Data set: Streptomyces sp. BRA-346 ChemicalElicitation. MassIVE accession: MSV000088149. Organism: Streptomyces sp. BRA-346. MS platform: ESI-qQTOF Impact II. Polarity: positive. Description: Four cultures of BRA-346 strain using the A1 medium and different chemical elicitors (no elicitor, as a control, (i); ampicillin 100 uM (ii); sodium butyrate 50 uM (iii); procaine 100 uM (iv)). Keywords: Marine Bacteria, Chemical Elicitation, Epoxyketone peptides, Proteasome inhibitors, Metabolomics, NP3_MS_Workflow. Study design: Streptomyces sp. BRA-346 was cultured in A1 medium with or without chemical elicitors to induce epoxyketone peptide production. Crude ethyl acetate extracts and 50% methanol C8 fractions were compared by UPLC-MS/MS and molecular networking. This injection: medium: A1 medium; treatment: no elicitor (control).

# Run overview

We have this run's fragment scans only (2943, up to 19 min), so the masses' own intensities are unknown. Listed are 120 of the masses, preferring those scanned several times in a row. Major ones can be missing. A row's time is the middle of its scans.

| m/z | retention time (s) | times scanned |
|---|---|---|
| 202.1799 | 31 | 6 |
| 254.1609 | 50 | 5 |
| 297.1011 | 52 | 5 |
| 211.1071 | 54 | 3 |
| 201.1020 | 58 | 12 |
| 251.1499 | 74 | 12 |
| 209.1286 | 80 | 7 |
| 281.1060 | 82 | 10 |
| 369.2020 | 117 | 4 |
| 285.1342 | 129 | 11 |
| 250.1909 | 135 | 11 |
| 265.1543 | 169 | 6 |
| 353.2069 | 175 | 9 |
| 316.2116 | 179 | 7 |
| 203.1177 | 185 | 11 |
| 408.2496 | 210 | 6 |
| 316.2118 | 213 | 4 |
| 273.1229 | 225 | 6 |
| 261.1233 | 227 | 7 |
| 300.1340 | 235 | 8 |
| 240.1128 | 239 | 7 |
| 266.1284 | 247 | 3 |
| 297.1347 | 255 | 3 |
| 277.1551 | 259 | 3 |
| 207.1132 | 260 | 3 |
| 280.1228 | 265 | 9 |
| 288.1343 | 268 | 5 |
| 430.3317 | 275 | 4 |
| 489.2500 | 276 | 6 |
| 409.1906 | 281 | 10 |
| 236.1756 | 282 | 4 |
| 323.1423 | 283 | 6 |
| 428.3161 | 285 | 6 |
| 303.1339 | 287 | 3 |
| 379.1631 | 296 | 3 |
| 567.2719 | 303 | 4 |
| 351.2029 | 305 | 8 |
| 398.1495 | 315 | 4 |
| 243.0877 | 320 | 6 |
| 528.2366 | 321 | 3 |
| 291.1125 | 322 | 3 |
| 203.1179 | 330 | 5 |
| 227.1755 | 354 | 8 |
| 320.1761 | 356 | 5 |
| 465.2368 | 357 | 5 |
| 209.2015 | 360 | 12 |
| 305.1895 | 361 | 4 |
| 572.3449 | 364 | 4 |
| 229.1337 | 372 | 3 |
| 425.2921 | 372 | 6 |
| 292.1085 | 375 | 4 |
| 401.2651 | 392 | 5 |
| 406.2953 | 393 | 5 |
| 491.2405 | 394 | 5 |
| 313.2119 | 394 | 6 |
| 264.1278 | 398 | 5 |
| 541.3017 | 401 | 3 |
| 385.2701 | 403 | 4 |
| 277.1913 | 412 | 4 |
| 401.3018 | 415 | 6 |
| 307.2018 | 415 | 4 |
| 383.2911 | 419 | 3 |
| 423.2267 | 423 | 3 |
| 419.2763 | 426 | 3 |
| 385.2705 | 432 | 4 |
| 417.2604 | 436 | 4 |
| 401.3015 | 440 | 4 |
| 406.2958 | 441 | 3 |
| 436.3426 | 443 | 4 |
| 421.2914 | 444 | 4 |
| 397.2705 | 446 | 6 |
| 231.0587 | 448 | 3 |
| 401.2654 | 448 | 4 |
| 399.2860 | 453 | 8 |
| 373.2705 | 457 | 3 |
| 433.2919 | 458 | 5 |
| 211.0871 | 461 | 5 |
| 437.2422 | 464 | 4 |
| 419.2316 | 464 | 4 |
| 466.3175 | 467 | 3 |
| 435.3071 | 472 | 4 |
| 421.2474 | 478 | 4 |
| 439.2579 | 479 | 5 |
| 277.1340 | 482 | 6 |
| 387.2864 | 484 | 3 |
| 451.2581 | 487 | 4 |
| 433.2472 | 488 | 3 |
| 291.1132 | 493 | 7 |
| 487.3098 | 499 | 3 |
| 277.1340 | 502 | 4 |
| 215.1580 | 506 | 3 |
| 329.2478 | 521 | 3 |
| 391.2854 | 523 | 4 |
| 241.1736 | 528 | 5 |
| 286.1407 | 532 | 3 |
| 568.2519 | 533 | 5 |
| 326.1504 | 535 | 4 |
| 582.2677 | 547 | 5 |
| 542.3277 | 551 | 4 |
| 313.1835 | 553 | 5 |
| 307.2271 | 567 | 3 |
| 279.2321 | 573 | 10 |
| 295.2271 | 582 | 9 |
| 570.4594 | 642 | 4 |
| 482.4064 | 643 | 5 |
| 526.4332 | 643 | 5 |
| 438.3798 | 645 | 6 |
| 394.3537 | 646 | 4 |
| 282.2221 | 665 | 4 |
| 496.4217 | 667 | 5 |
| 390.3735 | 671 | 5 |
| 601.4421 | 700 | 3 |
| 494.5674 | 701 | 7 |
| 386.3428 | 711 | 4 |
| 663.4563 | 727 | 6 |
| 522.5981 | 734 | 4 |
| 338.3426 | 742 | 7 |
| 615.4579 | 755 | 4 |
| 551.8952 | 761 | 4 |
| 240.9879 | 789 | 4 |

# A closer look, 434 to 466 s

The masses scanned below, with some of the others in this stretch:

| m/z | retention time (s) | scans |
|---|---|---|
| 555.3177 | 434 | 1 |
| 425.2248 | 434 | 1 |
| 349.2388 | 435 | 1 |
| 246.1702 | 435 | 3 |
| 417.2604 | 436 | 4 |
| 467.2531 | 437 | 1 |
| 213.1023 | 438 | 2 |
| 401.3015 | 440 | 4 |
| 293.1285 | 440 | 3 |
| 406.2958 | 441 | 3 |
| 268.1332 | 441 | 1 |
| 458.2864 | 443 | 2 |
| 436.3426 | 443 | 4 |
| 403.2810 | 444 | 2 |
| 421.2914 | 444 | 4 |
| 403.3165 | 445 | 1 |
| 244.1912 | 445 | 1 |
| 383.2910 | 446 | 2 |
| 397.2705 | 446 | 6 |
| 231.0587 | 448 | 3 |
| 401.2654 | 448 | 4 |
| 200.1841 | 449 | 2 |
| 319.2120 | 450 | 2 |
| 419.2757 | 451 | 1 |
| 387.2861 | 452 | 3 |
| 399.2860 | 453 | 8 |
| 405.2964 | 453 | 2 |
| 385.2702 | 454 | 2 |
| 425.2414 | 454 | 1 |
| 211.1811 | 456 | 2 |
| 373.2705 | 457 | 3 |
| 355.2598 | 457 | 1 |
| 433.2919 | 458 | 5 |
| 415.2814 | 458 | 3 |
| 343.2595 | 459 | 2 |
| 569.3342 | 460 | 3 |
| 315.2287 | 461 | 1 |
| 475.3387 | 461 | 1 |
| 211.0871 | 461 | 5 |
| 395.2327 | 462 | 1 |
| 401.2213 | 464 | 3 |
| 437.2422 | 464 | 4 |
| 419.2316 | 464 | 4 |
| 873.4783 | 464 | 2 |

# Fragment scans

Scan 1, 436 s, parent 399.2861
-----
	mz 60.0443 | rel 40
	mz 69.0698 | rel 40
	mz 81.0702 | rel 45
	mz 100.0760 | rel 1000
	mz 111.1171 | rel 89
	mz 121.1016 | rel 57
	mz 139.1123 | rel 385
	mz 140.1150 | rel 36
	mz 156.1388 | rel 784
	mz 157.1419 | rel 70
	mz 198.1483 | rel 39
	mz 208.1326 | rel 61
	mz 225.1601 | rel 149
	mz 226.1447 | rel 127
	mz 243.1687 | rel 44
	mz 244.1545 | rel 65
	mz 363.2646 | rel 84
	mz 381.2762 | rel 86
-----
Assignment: Composition C21H39N2O5+; not identified further.
Assigned peaks: 60.0443: C2H6NO+; 81.0702: C6H9+; 100.0760: C5H10NO+; 111.1171: C8H15+; 121.1016: C9H13+; 139.1123: C9H15O+; 156.1388: C9H18NO+; 225.1601: C12H21N2O2+; 226.1447: C12H20NO3+; 244.1545: C12H22NO4+; 363.2646: C21H35N2O3+ (loss of 2 H2O); 381.2762: C21H37N2O4+ (loss of H2O)

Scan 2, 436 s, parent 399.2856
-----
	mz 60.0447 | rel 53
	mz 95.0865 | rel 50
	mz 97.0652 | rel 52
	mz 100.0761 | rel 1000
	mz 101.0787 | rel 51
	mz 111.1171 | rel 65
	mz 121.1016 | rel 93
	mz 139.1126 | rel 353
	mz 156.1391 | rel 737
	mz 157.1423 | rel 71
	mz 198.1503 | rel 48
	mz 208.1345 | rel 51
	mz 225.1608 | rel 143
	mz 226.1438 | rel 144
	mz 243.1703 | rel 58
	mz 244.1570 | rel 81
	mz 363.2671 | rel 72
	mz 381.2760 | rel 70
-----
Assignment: Composition C21H39N2O5+; not identified further.
Assigned peaks: 60.0447: C2H6NO+; 95.0865: C7H11+; 97.0652: C6H9O+; 100.0761: C5H10NO+; 111.1171: C8H15+; 121.1016: C9H13+; 139.1126: C9H15O+; 156.1391: C9H18NO+; 198.1503: C11H20NO2+; 208.1345: C12H18NO2+; 225.1608: C12H21N2O2+; 226.1438: C12H20NO3+; 243.1703: C12H23N2O3+; 363.2671: C21H35N2O3+ (loss of 2 H2O); 381.2760: C21H37N2O4+ (loss of H2O)

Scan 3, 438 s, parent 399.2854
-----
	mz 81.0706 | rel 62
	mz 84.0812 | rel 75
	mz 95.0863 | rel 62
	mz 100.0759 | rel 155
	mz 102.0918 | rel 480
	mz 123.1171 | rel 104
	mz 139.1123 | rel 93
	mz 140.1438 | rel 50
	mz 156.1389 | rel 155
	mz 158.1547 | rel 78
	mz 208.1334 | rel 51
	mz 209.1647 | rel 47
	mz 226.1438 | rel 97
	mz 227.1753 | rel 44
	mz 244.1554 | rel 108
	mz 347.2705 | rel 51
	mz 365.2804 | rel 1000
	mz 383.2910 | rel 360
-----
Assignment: Best ion formula, uncertain: C21H39N2O5+.

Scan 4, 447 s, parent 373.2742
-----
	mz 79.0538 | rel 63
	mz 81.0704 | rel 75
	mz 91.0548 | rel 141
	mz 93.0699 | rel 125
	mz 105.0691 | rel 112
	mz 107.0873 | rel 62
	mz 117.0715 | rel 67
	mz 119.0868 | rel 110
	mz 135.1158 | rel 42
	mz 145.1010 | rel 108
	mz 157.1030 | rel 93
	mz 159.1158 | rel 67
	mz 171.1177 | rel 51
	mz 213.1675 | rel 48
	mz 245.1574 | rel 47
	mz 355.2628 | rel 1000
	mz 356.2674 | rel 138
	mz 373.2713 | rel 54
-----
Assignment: Composition C24H37O3+; not identified further.
Assigned peaks: 79.0538: C6H7+; 81.0704: C6H9+; 91.0548: C7H7+; 93.0699: C7H9+; 119.0868: C9H11+; 145.1010: C11H13+; 171.1177: C13H15+; 355.2628: C24H35O2+ (loss of H2O); 373.2713: C24H37O3+ precursor

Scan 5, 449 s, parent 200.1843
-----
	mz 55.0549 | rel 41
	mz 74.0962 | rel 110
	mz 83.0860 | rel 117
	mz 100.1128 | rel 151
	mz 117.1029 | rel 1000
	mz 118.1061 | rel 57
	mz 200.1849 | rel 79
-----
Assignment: No annotation.

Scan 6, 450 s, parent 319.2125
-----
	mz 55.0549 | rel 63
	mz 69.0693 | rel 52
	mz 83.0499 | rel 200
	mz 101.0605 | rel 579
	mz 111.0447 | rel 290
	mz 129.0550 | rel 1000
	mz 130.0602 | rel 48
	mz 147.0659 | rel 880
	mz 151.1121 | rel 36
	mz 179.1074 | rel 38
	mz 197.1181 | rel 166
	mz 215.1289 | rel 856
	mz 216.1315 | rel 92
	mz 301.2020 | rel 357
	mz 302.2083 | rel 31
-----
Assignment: Ion C16H31O6+, likely [M+H]+ of C16H30O6; structure open. Class: Fatty Acyls.
Possible structures for C16H30O6 [M+H]+ (probability): bis(3-hydroxy-2,2-dimethylpropyl) hexanedioate, CC(C)(CO)COC(=O)CCCCC(=O)OCC(C)(C)CO 0.21; bis(5-hydroxypentyl) hexanedioate, O=C(CCCCC(=O)OCCCCCO)OCCCCCO 0.05; not listed 0.74
Assigned peaks: 55.0549: C4H7+; 69.0693: C5H9+; 83.0499: C5H7O+; 101.0605: C5H9O2+; 111.0447: C6H7O2+; 129.0550: C6H9O3+; 147.0659: C6H11O4+; 215.1289: C11H19O4+; 301.2020: C16H29O5+ (loss of H2O)

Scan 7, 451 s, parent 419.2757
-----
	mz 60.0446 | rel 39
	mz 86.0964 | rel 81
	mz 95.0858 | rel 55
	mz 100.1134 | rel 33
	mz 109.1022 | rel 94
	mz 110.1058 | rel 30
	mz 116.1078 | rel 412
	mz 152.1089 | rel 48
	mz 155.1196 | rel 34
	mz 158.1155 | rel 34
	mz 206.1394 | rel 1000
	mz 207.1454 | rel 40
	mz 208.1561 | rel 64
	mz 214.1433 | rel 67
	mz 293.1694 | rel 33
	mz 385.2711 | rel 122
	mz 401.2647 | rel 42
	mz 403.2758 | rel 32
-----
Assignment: Ion C20H39N2O7+, likely [M+H]+ of C20H38N2O7; structure open.
Assigned peaks: 86.0964: C5H12N+; 95.0858: C7H11+; 109.1022: C8H13+; 116.1078: C6H14NO+; 206.1394: C9H20NO4+; 208.1561: C9H22NO4+; 401.2647: C20H37N2O6+ (loss of H2O)

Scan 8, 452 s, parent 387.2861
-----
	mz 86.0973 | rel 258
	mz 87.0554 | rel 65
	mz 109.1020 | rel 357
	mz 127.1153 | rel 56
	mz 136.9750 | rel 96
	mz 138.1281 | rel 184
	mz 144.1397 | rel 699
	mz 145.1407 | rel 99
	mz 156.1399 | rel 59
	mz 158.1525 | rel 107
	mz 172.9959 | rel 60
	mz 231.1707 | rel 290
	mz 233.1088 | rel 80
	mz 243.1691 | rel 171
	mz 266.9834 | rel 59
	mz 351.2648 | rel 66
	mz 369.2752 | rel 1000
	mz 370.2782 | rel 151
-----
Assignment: Ion C20H39N2O5+, likely [M+H]+ of C20H38N2O5; structure open.
Assigned peaks: 86.0973: C5H12N+; 87.0554: C3H7N2O+; 109.1020: C8H13+; 138.1281: C9H16N+; 144.1397: C8H18NO+; 156.1399: C9H18NO+; 231.1707: C11H23N2O3+; 351.2648: C20H35N2O3+ (loss of 2 H2O); 369.2752: C20H37N2O4+ (loss of H2O)

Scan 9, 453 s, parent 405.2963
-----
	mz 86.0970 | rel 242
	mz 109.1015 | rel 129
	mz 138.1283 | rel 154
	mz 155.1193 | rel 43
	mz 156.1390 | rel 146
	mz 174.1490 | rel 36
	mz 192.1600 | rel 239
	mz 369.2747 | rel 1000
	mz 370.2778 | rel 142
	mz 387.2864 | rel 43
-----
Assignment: [M+H]+ of C20H40N2O6; a weak lead is CC(C)CCCCC(=O)NC(CO)C(=O)NC(CC(C)C)C(O)C(C)(O)CO or something close to it.
Possible structures for C20H40N2O6 [M+H]+ (probability): CC(C)CCCCC(=O)NC(CO)C(=O)NC(CC(C)C)C(O)C(C)(O)CO 0.40; not listed 0.60
Assigned peaks: 86.0970: C5H12N+; 109.1015: C8H13+; 138.1283: C9H16N+; 155.1193: C8H15N2O+; 156.1390: C9H18NO+; 192.1600: C9H22NO3+; 369.2747: C20H37N2O4+ (loss of 2 H2O); 387.2864: C20H39N2O5+ (loss of H2O)

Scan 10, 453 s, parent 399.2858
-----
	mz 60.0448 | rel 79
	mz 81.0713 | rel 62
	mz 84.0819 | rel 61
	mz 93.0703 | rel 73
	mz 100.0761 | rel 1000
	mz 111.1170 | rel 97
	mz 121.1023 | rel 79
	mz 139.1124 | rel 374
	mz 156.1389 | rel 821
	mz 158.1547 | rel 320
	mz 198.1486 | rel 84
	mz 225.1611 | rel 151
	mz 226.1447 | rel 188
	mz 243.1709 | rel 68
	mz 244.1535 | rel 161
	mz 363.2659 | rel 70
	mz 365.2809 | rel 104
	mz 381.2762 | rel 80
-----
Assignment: Composition C21H39N2O5+; not identified further.
Assigned peaks: 60.0448: C2H6NO+; 84.0819: C5H10N+; 93.0703: C7H9+; 100.0761: C5H10NO+; 111.1170: C8H15+; 121.1023: C9H13+; 139.1124: C9H15O+; 156.1389: C9H18NO+; 158.1547: C9H20NO+; 198.1486: C11H20NO2+; 225.1611: C12H21N2O2+; 226.1447: C12H20NO3+; 243.1709: C12H23N2O3+; 363.2659: C21H35N2O3+ (loss of 2 H2O); 381.2762: C21H37N2O4+ (loss of H2O)

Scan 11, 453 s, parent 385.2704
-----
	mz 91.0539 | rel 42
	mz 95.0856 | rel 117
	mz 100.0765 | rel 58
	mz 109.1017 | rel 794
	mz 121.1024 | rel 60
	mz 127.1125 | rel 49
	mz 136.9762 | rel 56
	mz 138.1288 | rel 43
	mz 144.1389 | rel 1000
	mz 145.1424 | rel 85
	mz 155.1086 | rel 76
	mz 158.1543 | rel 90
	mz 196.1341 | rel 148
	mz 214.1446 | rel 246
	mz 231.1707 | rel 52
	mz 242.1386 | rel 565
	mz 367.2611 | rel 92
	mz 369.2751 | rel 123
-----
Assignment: Composition C20H37N2O5+; not identified further.
Assigned peaks: 91.0539: C7H7+; 95.0856: C7H11+; 100.0765: C5H10NO+; 109.1017: C8H13+; 121.1024: C9H13+; 127.1125: C8H15O+; 138.1288: C9H16N+; 144.1389: C8H18NO+; 158.1543: C9H20NO+; 196.1341: C11H18NO2+; 214.1446: C11H20NO3+; 231.1707: C11H23N2O3+; 242.1386: C12H20NO4+; 367.2611: C20H35N2O4+ (loss of H2O)

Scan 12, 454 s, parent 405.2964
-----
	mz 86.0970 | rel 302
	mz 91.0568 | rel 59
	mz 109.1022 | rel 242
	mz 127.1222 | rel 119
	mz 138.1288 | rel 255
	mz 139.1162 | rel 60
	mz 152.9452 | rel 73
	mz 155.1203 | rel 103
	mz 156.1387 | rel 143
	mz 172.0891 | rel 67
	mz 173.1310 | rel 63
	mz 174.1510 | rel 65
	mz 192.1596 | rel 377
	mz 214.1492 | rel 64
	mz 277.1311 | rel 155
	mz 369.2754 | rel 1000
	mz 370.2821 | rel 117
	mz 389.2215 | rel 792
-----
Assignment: Ion C20H41N2O6+, likely [M+H]+ of C20H40N2O6; structure open. Class: Carboxylic acids and derivatives.
Possible structures for C20H40N2O6 [M+H]+ (probability): CC(C)CCCCC(=O)NC(CO)C(=O)NC(CC(C)C)C(O)C(C)(O)CO 0.40; not listed 0.60
Assigned peaks: 86.0970: C5H12N+; 109.1022: C8H13+; 138.1288: C9H16N+; 156.1387: C9H18NO+; 192.1596: C9H22NO3+; 369.2754: C20H37N2O4+ (loss of 2 H2O)

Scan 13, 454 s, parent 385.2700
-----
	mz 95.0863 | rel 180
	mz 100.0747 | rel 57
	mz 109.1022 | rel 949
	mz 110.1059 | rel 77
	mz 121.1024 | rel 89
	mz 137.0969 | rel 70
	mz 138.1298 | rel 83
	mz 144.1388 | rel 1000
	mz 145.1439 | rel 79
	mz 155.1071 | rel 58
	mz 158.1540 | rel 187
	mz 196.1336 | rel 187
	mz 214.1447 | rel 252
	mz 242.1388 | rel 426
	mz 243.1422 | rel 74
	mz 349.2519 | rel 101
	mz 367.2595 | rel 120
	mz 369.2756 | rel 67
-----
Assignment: Composition C20H37N2O5+; not identified further. Class: Carboxylic acids and derivatives.
Assigned peaks: 95.0863: C7H11+; 109.1022: C8H13+; 121.1024: C9H13+; 137.0969: C9H13O+; 144.1388: C8H18NO+; 155.1071: C9H15O2+; 158.1540: C9H20NO+; 196.1336: C11H18NO2+; 214.1447: C11H20NO3+; 242.1388: C12H20NO4+; 349.2519: C20H33N2O3+ (loss of 2 H2O); 367.2595: C20H35N2O4+ (loss of H2O)

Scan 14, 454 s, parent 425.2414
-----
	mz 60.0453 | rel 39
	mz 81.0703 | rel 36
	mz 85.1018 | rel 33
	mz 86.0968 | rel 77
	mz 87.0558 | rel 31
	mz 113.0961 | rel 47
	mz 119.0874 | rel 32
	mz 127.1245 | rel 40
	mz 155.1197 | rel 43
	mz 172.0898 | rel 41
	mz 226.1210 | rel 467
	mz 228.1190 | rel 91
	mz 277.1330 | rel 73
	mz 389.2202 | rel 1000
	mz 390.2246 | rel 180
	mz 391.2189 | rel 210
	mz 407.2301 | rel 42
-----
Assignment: Appears at about the same time as scan 8, and the two masses fit one molecule, C20H38N2O5, as [M+H]+ there and [M+K]+ here. Going by this scan only: Neutral losses: 2 H2O to 389.2202. By mass alone: 86.0968 C5H12N+.

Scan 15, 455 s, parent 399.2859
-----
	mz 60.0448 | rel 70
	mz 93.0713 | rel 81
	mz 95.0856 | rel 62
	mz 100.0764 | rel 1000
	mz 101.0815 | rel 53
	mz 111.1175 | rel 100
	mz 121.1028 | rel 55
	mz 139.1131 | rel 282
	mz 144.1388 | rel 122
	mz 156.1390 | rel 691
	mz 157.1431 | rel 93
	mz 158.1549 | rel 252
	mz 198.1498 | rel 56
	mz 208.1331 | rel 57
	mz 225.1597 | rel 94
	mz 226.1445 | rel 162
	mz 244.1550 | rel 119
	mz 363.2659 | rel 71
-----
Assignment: Composition C21H39N2O5+; not identified further.
Assigned peaks: 60.0448: C2H6NO+; 93.0713: C7H9+; 95.0856: C7H11+; 100.0764: C5H10NO+; 111.1175: C8H15+; 139.1131: C9H15O+; 144.1388: C8H18NO+; 156.1390: C9H18NO+; 158.1549: C9H20NO+; 198.1498: C11H20NO2+; 208.1331: C12H18NO2+; 225.1597: C12H21N2O2+; 226.1445: C12H20NO3+; 244.1550: C12H22NO4+; 363.2659: C21H35N2O3+ (loss of 2 H2O)

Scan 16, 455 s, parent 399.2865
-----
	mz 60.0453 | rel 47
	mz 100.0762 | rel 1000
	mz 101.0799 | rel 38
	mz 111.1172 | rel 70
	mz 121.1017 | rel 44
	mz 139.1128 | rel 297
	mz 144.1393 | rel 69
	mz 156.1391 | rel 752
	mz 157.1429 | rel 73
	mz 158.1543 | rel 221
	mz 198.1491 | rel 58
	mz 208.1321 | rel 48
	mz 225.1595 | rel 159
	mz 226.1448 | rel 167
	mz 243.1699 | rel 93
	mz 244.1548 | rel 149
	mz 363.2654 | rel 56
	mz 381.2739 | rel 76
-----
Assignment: Composition C21H39N2O5+; not identified further.
Assigned peaks: 60.0453: C2H6NO+; 100.0762: C5H10NO+; 111.1172: C8H15+; 121.1017: C9H13+; 139.1128: C9H15O+; 144.1393: C8H18NO+; 156.1391: C9H18NO+; 158.1543: C9H20NO+; 198.1491: C11H20NO2+; 225.1595: C12H21N2O2+; 226.1448: C12H20NO3+; 244.1548: C12H22NO4+; 363.2654: C21H35N2O3+ (loss of 2 H2O)

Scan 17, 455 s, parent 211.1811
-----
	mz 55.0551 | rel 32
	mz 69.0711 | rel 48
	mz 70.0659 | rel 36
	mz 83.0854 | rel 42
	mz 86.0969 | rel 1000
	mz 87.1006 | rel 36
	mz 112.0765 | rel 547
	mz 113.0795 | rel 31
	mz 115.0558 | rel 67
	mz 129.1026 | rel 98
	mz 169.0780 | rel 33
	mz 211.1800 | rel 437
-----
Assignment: [M+H]+ of C12H22N2O, probably N-cyclohexylpiperidine-1-carboxamide, O=C(NC1CCCCC1)N1CCCCC1.
Possible structures for C12H22N2O [M+H]+ (probability): N-cyclohexylpiperidine-1-carboxamide, O=C(NC1CCCCC1)N1CCCCC1 0.72; not listed 0.28
Assigned peaks: 69.0711: C5H9+; 83.0854: C6H11+; 86.0969: C5H12N+; 112.0765: C6H10NO+ (loss of C6H13N); 129.1026: C6H13N2O+ (loss of C6H10); 211.1800: C12H23N2O+ precursor

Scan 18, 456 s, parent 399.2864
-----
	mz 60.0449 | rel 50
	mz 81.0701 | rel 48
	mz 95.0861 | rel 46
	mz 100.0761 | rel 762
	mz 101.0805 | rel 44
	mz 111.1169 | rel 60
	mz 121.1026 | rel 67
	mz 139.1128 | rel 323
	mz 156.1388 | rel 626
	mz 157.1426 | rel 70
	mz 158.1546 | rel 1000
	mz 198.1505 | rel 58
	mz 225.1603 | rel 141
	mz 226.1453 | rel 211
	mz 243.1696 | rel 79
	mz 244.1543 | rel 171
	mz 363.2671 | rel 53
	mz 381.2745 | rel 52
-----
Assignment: Composition C21H39N2O5+; not identified further.
Assigned peaks: 60.0449: C2H6NO+; 81.0701: C6H9+; 95.0861: C7H11+; 100.0761: C5H10NO+; 111.1169: C8H15+; 121.1026: C9H13+; 139.1128: C9H15O+; 156.1388: C9H18NO+; 158.1546: C9H20NO+; 198.1505: C11H20NO2+; 225.1603: C12H21N2O2+; 226.1453: C12H20NO3+; 244.1543: C12H22NO4+; 363.2671: C21H35N2O3+ (loss of 2 H2O); 381.2745: C21H37N2O4+ (loss of H2O)

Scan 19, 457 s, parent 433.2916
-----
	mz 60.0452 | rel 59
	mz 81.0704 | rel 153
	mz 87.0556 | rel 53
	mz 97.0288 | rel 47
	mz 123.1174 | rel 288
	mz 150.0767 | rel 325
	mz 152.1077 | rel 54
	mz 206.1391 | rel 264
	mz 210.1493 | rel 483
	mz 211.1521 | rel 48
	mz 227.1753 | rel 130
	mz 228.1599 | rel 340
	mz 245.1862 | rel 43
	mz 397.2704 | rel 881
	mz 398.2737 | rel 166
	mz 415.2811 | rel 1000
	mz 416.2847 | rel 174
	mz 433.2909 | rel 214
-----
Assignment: Composition C21H41N2O7+; not identified further.
Assigned peaks: 60.0452: C2H6NO+; 81.0704: C6H9+; 87.0556: C3H7N2O+; 97.0288: C5H5O2+; 123.1174: C9H15+; 150.0767: C5H12NO4+; 152.1077: C9H14NO+; 206.1391: C9H20NO4+; 210.1493: C12H20NO2+; 227.1753: C12H23N2O2+; 228.1599: C12H22NO3+; 245.1862: C12H25N2O3+; 397.2704: C21H37N2O5+ (loss of 2 H2O); 415.2811: C21H39N2O6+ (loss of H2O); 433.2909: C21H41N2O7+ precursor

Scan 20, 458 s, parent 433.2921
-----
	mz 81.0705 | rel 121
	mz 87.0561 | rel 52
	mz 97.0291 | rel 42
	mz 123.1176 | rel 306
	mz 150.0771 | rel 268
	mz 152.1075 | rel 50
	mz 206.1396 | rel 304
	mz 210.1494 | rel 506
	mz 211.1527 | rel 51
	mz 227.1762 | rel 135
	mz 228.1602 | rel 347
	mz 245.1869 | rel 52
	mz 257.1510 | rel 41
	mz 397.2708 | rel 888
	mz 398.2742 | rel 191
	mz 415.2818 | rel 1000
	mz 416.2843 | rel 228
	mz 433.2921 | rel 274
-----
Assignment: Composition C21H41N2O7+; not identified further.
Assigned peaks: 81.0705: C6H9+; 87.0561: C3H7N2O+; 97.0291: C5H5O2+; 123.1176: C9H15+; 150.0771: C5H12NO4+; 152.1075: C9H14NO+; 206.1396: C9H20NO4+; 210.1494: C12H20NO2+; 227.1762: C12H23N2O2+; 228.1602: C12H22NO3+; 245.1869: C12H25N2O3+; 257.1510: C12H21N2O4+; 397.2708: C21H37N2O5+ (loss of 2 H2O); 415.2818: C21H39N2O6+ (loss of H2O); 433.2921: C21H41N2O7+ precursor

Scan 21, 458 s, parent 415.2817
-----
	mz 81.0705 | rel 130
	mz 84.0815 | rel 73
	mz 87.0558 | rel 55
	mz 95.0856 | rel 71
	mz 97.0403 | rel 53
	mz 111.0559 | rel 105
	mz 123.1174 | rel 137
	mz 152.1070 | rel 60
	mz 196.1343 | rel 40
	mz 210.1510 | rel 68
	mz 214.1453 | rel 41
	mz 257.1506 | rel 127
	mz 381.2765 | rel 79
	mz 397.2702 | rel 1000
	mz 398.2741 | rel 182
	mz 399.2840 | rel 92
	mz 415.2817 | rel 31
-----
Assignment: Ion C21H39N2O6+, likely [M+H]+ of C21H38N2O6; structure open.
Possible structures for C21H38N2O6 [M+H]+ (probability): Epopromycin B, CC(C)CCCCCC(=O)NC(CO)C(=O)NC(CC(C)C)C(=O)C1(CO)CO1 0.31; not listed 0.69
Assigned peaks: 81.0705: C6H9+; 84.0815: C5H10N+; 87.0558: C3H7N2O+; 95.0856: C7H11+; 97.0403: C4H5N2O+; 111.0559: C5H7N2O+; 123.1174: C9H15+; 152.1070: C9H14NO+; 196.1343: C11H18NO2+; 210.1510: C12H20NO2+; 214.1453: C11H20NO3+; 257.1506: C12H21N2O4+; 397.2702: C21H37N2O5+ (loss of H2O); 415.2817: C21H39N2O6+ precursor

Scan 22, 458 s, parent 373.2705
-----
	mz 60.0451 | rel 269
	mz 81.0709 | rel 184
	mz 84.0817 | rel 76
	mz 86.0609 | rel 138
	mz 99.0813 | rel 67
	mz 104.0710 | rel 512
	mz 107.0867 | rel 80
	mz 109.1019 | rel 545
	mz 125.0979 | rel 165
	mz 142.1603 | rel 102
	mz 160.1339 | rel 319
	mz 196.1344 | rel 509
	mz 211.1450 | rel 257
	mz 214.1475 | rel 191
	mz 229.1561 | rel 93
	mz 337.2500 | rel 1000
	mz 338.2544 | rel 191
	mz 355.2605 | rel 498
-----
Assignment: Ion C19H37N2O5+, likely [M+H]+ of C19H36N2O5; structure open. Class: Carboxylic acids and derivatives.
Assigned peaks: 60.0451: C2H6NO+; 81.0709: C6H9+; 84.0817: C5H10N+; 86.0609: C4H8NO+; 99.0813: C6H11O+; 104.0710: C4H10NO2+; 107.0867: C8H11+; 109.1019: C8H13+; 142.1603: C9H20N+; 160.1339: C8H18NO2+; 196.1344: C11H18NO2+; 211.1450: C11H19N2O2+; 229.1561: C11H21N2O3+; 337.2500: C19H33N2O3+ (loss of 2 H2O); 355.2605: C19H35N2O4+ (loss of H2O)

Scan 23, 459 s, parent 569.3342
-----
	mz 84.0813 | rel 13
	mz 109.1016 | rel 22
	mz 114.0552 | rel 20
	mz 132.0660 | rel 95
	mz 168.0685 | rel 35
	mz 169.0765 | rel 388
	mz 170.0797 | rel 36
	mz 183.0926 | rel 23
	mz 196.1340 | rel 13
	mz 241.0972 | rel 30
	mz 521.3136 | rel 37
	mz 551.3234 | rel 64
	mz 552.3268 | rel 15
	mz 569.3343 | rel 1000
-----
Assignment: Neutral losses: H2O to 551.3234. By mass alone: 132.0660 C5H10NO3+, 114.0552 C5H8NO2+, 109.1016 C8H13+. Candidate ion formulas, none certain: C31H45N4O6+, score 0.29.

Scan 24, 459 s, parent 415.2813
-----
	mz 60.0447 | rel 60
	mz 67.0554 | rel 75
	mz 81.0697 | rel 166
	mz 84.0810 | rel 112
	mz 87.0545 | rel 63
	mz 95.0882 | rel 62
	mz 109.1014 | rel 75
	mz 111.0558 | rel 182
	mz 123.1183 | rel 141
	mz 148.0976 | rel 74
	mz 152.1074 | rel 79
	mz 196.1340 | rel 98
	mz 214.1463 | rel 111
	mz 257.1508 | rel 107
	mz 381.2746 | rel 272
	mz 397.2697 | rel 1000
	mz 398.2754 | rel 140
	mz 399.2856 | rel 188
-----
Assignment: Composition C21H39N2O6+; not identified further.
Assigned peaks: 60.0447: C2H6NO+; 67.0554: C5H7+; 81.0697: C6H9+; 84.0810: C5H10N+; 109.1014: C8H13+; 111.0558: C5H7N2O+; 123.1183: C9H15+; 148.0976: C6H14NO3+; 152.1074: C9H14NO+; 196.1340: C11H18NO2+; 214.1463: C14H18N2+•; 257.1508: C12H21N2O4+; 397.2697: C21H37N2O5+ (loss of H2O)

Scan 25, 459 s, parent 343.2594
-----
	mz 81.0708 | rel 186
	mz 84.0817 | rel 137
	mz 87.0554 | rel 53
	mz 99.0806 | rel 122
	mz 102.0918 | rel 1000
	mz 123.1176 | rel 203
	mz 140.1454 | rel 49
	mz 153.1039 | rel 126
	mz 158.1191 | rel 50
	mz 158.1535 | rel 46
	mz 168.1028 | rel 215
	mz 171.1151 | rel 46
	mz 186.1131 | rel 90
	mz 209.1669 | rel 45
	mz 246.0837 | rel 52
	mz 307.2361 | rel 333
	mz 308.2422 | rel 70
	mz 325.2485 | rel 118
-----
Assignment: Ion C18H35N2O4+, likely [M+H]+ of C18H34N2O4; structure open.
Assigned peaks: 81.0708: C6H9+; 84.0817: C5H10N+; 87.0554: C3H7N2O+; 99.0806: C6H11O+; 102.0918: C5H12NO+; 123.1176: C9H15+; 153.1039: C8H13N2O+; 158.1191: C8H16NO2+; 168.1028: C9H14NO2+; 186.1131: C9H16NO3+; 209.1669: C12H21N2O+; 325.2485: C18H33N2O3+ (loss of H2O)

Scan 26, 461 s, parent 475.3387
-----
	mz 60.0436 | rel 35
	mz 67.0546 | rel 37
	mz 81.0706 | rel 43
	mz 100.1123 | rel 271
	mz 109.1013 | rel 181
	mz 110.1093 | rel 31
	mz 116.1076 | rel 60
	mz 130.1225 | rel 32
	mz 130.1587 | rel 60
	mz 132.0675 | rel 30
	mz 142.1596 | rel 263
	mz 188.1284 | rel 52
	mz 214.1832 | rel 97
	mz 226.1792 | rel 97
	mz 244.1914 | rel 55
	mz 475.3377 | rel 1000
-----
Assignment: By mass alone: 142.1596 C9H20N+, 130.1587 C8H20N+, 109.1013 C8H13+, 100.1123 C6H14N+, 81.0706 C6H9+, 67.0546 C5H7+.

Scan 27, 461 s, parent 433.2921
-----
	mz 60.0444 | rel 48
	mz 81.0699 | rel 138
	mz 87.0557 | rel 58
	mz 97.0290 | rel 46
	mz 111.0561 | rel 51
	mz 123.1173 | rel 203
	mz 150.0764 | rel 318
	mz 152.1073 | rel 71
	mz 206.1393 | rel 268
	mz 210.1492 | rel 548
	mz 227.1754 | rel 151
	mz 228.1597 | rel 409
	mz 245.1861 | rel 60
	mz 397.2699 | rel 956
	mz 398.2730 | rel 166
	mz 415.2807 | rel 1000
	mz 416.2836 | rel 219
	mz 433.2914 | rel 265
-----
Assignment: Composition C21H41N2O7+; not identified further.
Assigned peaks: 60.0444: C2H6NO+; 81.0699: C6H9+; 87.0557: C3H7N2O+; 97.0290: C5H5O2+; 111.0561: C5H7N2O+; 123.1173: C9H15+; 150.0764: C5H12NO4+; 152.1073: C9H14NO+; 206.1393: C9H20NO4+; 210.1492: C12H20NO2+; 227.1754: C12H23N2O2+; 228.1597: C12H22NO3+; 245.1861: C12H25N2O3+; 397.2699: C21H37N2O5+ (loss of 2 H2O); 415.2807: C21H39N2O6+ (loss of H2O); 433.2914: C21H41N2O7+ precursor

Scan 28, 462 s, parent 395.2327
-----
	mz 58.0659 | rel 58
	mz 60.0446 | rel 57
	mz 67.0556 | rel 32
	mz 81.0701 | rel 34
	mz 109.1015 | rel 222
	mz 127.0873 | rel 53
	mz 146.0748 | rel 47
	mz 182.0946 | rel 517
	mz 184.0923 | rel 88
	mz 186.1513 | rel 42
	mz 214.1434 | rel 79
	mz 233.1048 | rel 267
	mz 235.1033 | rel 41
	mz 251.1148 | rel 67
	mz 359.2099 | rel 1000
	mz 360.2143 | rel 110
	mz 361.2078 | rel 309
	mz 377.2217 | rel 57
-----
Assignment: By mass alone: 109.1015 C8H13+, 60.0446 C2H6NO+, 58.0659 C3H8N+.

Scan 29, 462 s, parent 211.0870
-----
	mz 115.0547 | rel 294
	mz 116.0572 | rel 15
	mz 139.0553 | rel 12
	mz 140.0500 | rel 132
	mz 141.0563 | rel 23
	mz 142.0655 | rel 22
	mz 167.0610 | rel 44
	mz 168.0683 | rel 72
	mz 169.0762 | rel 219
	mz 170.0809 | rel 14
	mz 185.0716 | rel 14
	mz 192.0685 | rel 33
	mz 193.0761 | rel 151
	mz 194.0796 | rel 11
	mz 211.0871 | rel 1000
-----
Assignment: [M+H]+ of C13H10N2O; a weak lead is 1-acetyl beta carboline, CC(=O)c1nccc2c1[nH]c1ccccc12 or something close to it.
Possible structures for C13H10N2O [M+H]+ (probability): 1-acetyl beta carboline, CC(=O)c1nccc2c1[nH]c1ccccc12 0.48; 1-(1H-perimidin-2-yl)ethanone, CC(=O)C1=Nc2cccc3cccc(c23)N1 0.06; 1-(9H-pyrido[3,4-b]indol-4-yl)ethanone, CC(=O)c1cncc2[nH]c3ccccc3c12 0.03; not listed 0.43
Assigned peaks: 115.0547: C9H7+ (loss of C4H4N2O); 139.0553: C11H7+ (loss of C2H4N2O); 140.0500: C10H6N+ (loss of C3H5NO); 142.0655: C10H8N+ (loss of C3H3NO); 167.0610: C11H7N2+ (loss of C2H4O); 168.0683: C11H8N2+•; 169.0762: C11H9N2+ (loss of C2H2O); 185.0716: C11H9N2O+ (loss of C2H2); 192.0685: C13H8N2+•; 193.0761: C13H9N2+ (loss of H2O); 211.0871: C13H11N2O+ precursor

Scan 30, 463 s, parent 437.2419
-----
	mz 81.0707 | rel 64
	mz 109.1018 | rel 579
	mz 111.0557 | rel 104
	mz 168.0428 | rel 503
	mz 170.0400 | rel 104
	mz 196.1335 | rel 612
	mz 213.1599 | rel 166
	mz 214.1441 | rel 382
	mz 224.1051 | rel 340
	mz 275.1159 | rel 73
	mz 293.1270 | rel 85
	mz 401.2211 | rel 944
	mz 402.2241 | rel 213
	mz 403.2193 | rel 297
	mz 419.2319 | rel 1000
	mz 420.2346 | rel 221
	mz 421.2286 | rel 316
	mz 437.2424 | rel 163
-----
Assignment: Neutral losses: H2O to 419.2319, 2 H2O to 401.2211. By mass alone: 111.0557 C5H7N2O+, 109.1018 C8H13+, 81.0707 C6H9+.

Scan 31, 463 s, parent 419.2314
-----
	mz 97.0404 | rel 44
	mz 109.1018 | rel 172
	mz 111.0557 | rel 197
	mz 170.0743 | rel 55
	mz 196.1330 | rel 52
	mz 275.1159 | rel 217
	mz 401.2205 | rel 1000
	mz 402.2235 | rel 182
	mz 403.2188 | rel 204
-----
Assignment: Neutral losses: H2O to 401.2205. By mass alone: 111.0557 C5H7N2O+, 109.1018 C8H13+. Candidate ion formulas, none certain: C24H32N2NaO3+, score 0.09.

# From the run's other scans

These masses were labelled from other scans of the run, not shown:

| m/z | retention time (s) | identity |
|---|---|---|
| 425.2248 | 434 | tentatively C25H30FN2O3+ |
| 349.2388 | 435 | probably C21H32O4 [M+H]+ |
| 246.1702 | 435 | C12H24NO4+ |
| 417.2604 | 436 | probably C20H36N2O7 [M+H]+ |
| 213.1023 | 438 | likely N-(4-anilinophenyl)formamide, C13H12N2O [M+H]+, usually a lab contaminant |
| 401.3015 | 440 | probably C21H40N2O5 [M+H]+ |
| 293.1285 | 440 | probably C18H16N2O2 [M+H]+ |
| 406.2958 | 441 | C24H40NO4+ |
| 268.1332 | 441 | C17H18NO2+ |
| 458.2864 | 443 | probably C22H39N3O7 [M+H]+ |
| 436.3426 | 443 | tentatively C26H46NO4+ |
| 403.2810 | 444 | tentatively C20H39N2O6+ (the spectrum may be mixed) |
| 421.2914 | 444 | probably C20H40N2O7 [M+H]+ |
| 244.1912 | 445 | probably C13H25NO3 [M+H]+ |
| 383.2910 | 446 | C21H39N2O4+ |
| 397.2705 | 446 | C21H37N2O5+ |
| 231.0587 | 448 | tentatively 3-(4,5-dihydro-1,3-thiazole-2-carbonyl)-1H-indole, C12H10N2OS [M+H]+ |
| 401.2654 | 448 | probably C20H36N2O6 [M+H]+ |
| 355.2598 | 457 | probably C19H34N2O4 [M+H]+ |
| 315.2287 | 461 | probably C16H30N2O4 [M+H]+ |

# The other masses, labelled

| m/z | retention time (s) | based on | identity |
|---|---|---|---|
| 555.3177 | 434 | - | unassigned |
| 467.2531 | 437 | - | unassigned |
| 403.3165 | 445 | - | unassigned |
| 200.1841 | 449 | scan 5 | unassigned |
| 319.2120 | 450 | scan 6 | probably C16H30O6 [M+H]+ |
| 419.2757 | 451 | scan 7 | probably C20H38N2O7 [M+H]+ |
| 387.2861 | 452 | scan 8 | probably C20H38N2O5 [M+H]+ |
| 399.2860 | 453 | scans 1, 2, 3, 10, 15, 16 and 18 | C21H39N2O5+ |
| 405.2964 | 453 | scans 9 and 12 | tentatively CC(C)CCCCC(=O)NC(CO)C(=O)NC(CC(C)C)C(O)C(C)(O)CO or an isomer, C20H40N2O6 [M+H]+ |
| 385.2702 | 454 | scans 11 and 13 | C20H37N2O5+ |
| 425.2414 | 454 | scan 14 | unassigned |
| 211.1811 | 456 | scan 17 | likely N-cyclohexylpiperidine-1-carboxamide, C12H22N2O [M+H]+, usually a lab contaminant |
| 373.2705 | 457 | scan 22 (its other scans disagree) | probably C19H36N2O5 [M+H]+ |
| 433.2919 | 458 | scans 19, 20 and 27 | C21H41N2O7+ |
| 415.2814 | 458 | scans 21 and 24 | probably C21H38N2O6 [M+H]+ |
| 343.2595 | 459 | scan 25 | probably C18H34N2O4 [M+H]+ |
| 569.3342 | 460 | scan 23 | unassigned |
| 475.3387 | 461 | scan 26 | unassigned |
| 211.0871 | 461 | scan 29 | tentatively 1-acetyl beta carboline or an isomer, C13H10N2O [M+H]+ |
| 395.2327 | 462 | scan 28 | unassigned |
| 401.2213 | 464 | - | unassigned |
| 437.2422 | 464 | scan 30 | unassigned |
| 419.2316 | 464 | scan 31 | unassigned |
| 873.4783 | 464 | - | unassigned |